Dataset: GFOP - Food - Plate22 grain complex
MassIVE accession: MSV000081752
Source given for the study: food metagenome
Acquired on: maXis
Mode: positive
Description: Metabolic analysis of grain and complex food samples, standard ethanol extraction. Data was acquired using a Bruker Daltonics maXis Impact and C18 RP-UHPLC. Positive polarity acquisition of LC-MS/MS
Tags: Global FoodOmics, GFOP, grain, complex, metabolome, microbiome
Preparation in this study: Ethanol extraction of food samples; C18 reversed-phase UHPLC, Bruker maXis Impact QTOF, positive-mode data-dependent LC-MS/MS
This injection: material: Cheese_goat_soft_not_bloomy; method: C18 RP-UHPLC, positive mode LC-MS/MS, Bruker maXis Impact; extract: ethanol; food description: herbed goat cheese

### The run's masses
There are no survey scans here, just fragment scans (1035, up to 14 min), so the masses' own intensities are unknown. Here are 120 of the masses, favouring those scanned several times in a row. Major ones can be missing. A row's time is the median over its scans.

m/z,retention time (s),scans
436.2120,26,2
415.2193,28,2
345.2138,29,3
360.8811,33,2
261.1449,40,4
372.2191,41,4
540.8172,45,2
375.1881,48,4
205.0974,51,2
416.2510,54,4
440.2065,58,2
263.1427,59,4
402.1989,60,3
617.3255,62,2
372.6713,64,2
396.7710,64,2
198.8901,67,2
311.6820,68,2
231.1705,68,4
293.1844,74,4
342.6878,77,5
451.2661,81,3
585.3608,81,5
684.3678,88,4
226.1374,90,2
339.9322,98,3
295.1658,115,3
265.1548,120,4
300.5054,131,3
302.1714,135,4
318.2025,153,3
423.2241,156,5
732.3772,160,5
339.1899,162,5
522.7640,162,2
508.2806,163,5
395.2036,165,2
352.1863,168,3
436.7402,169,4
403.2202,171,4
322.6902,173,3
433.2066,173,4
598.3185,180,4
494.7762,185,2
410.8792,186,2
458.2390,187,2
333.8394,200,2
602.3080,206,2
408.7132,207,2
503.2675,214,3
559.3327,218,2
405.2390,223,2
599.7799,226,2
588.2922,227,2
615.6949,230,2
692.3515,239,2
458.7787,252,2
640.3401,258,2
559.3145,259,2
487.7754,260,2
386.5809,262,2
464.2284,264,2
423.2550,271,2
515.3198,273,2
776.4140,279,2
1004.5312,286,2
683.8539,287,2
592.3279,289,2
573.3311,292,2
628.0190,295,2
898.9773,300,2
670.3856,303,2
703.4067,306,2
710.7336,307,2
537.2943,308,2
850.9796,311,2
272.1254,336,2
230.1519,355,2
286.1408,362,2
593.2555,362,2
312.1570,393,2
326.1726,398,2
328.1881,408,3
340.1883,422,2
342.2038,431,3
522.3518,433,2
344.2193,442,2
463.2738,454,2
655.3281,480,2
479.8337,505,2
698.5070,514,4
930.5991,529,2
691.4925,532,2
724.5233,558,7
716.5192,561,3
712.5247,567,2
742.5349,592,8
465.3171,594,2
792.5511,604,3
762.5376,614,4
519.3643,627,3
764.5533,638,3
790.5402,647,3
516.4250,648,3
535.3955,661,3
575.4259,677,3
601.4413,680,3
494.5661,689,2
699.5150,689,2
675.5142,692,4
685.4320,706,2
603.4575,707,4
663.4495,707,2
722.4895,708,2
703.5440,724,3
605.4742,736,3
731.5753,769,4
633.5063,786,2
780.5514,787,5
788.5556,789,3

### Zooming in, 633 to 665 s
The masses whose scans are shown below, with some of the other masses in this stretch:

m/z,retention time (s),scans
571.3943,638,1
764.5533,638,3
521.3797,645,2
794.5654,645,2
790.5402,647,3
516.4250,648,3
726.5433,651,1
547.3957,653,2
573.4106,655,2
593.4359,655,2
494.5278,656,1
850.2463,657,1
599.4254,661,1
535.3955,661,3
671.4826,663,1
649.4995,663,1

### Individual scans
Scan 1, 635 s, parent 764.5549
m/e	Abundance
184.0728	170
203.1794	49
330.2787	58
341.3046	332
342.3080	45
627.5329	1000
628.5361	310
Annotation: A weak lead: HexCer 36:2;O3, C42H79NO9, [M+Na]+. Another ion of the same compound would help confirm this.
Fragment ions:
  m/z 341.3046 C21H41O3+
  m/z 203.1794 C15H23+

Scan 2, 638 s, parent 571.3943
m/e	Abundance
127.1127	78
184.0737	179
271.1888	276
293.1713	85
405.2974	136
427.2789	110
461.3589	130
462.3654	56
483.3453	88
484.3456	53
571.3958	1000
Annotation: Candidate ion formulas, none certain: C35H55O6+ 0.36. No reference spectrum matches.

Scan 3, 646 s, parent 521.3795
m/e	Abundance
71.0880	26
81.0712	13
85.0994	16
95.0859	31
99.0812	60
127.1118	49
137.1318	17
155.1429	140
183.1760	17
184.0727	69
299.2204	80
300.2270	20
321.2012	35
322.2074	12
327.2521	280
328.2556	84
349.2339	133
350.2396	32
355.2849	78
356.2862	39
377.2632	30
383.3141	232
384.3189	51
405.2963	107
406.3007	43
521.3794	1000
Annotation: Likely formula C29H54O6 ([M+Na]+, ion C29H54NaO6+).
Fragment ions:
  m/z 521.3794 precursor
  m/z 405.2963 C23H42NaO4+
  m/z 377.2632 C21H38NaO4+
  m/z 349.2339 C19H34NaO4+
  m/z 321.2012 C17H30NaO4+
  m/z 183.1760 C12H23O+
  m/z 155.1429 C10H19O+
  m/z 137.1318 C10H17+
  m/z 127.1118 C8H15O+
  m/z 99.0812 C6H11O+
  m/z 95.0859 C7H11+
  m/z 85.0994 C6H13+
  m/z 81.0712 C6H9+

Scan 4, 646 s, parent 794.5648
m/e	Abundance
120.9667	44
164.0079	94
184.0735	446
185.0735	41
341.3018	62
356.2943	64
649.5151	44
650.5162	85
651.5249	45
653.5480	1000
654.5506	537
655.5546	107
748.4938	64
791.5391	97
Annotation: The ion is C45H81NO8P+.

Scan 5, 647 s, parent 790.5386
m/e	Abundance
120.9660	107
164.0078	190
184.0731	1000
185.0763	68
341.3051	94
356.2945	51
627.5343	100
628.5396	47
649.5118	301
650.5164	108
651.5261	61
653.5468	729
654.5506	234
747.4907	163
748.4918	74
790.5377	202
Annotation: The ion is C45H77NO8P+. Class: Glycerophospholipids.
Fragment ions:
  m/z 790.5377 precursor
  m/z 747.4907 C43H72O8P+
  m/z 627.5343 C41H71O4+
  m/z 356.2945 C24H38NO+
  m/z 341.3051 C21H41O3+
  m/z 184.0731 C5H15NO4P+

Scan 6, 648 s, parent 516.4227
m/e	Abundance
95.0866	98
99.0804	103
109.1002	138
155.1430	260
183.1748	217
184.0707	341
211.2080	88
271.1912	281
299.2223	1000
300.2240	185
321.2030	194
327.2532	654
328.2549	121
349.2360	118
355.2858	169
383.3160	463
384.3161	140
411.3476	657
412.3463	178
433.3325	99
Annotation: Comes out with scan 3, and together they fit one molecule, C29H54O6, as [M+Na]+ there and [M+NH4]+ here. Without that clue: Candidate ion formulas, none certain: C29H58NO6+ 0.73. Under C29H58NO6+: fragments: 412.3463 C24H46NO4+, 411.3476 C25H47O4+, 383.3160 C23H43O4+, 355.2858 C21H39O4+, 327.2532 C19H35O4+, 299.2223 C17H31O4+, 271.1912 C15H27O4+, 183.1748 C12H23O+, 155.1430 C10H19O+, 109.1002 C8H13+, 99.0804 C6H11O+, 95.0866 C7H11+. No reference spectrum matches.

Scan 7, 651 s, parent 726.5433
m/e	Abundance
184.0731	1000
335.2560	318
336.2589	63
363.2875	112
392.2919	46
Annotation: A weak lead: PE O-36:4, C41H76NO7P, [M+H]+.
Fragment ions:
  m/z 363.2875 C23H39O3+
  m/z 335.2560 C21H35O3+
  m/z 184.0731 C5H15NO4P+

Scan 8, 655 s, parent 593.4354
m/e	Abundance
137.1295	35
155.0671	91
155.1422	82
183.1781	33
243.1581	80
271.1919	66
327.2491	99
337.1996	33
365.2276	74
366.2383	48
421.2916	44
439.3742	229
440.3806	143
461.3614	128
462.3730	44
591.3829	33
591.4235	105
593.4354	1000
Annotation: Tentative composition C33H62NaO7+.
Fragment ions:
  m/z 593.4354 precursor
  m/z 461.3614 C27H50NaO4+
  m/z 421.2916 C23H42NaO5+
  m/z 365.2276 C19H34NaO5+
  m/z 337.1996 C17H30NaO5+
  m/z 271.1919 C15H27O4+
  m/z 155.1422 C10H19O+
  m/z 155.0671 C6H12NaO3+

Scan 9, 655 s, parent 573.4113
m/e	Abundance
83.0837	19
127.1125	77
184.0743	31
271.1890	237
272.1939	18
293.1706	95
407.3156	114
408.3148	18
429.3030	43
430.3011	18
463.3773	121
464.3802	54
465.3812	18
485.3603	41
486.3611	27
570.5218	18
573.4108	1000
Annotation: Tentative composition C33H58NaO6+.
Fragment ions:
  m/z 573.4108 precursor
  m/z 293.1706 C15H26NaO4+
  m/z 127.1125 C8H15O+
  m/z 83.0837 C6H11+

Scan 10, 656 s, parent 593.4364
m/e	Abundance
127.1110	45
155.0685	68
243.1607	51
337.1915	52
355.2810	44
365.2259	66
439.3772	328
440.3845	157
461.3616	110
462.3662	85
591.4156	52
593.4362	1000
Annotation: Tentative composition C33H62NaO7+.
Fragment ions:
  m/z 593.4362 precursor
  m/z 461.3616 C27H50NaO4+
  m/z 365.2259 C19H34NaO5+
  m/z 243.1607 C13H23O4+
  m/z 127.1110 C8H15O+

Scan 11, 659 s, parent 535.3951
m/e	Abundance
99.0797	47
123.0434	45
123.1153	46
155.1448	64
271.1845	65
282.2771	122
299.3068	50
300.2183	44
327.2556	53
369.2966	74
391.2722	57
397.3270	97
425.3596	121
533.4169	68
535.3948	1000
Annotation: The ion is C30H56NaO6+. Class: Glycerolipids. This scan alone may not settle the call.
Fragment ions:
  m/z 535.3948 precursor
  m/z 327.2556 C19H35O4+
  m/z 271.1845 C13H28NaO4+
  m/z 123.0434 C7H7O2+
  m/z 99.0797 C6H11O+

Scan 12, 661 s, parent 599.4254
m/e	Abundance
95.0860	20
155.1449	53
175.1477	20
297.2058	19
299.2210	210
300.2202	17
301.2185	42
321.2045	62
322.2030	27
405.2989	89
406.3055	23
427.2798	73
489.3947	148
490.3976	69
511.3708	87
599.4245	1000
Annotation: Tentative composition C35H60NaO6+.
Fragment ions:
  m/z 599.4245 precursor
  m/z 511.3708 C31H52NaO4+
  m/z 427.2798 C25H40NaO4+
  m/z 301.2185 C20H29O2+
  m/z 175.1477 C13H19+
  m/z 95.0860 C7H11+

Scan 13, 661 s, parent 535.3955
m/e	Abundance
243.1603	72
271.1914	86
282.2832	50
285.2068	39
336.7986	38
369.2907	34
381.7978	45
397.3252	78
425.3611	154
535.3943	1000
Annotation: Tentative composition C30H56NaO6+.
Fragment ions:
  m/z 535.3943 precursor
  m/z 397.3252 C22H46NaO4+
  m/z 285.2068 C16H29O4+
  m/z 271.1914 C15H27O4+
  m/z 243.1603 C13H23O4+

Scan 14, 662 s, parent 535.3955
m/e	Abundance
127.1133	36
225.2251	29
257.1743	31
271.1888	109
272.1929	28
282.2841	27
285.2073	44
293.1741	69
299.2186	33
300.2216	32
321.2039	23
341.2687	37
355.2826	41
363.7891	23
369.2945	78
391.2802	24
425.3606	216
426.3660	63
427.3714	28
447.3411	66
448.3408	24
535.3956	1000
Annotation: Tentative composition C30H56NaO6+.
Fragment ions:
  m/z 535.3956 precursor
  m/z 391.2802 C22H40NaO4+
  m/z 369.2945 C20H42NaO4+
  m/z 321.2039 C17H30NaO4+
  m/z 285.2073 C16H29O4+
  m/z 127.1133 C8H15O+

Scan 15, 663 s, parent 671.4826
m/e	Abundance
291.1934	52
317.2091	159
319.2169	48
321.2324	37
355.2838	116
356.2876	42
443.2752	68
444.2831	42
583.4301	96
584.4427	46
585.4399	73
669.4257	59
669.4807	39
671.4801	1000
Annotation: Tentative composition C39H68NaO7+.
Fragment ions:
  m/z 671.4801 precursor
  m/z 443.2752 C25H40NaO5+

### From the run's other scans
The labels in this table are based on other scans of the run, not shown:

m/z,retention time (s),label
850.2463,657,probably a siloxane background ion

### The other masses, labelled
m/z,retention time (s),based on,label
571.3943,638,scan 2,unassigned
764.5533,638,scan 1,"tentatively HexCer 36:2;O3, C42H79NO9 [M+Na]+"
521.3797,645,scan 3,probably C29H54O6 [M+Na]+
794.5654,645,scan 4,probably C45H81NO8P+
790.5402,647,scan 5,C45H77NO8P+
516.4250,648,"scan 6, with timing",probably [M+NH4]+ of the molecule that gives 521.3797 (C29H54O6)
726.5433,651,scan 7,"tentatively PE O-36:4, C41H76NO7P [M+H]+"
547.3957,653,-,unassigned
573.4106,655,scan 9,tentatively C33H58NaO6+
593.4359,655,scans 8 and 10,tentatively C33H62NaO7+
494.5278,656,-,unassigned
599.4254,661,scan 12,tentatively C35H60NaO6+
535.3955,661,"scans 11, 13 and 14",probably C30H56NaO6+
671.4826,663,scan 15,tentatively C39H68NaO7+
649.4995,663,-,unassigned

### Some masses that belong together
- At 645 s, 2 masses probably come from one molecule, C29H54O6: 521.3797 [M+Na]+ and 516.4250 [M+NH4]+.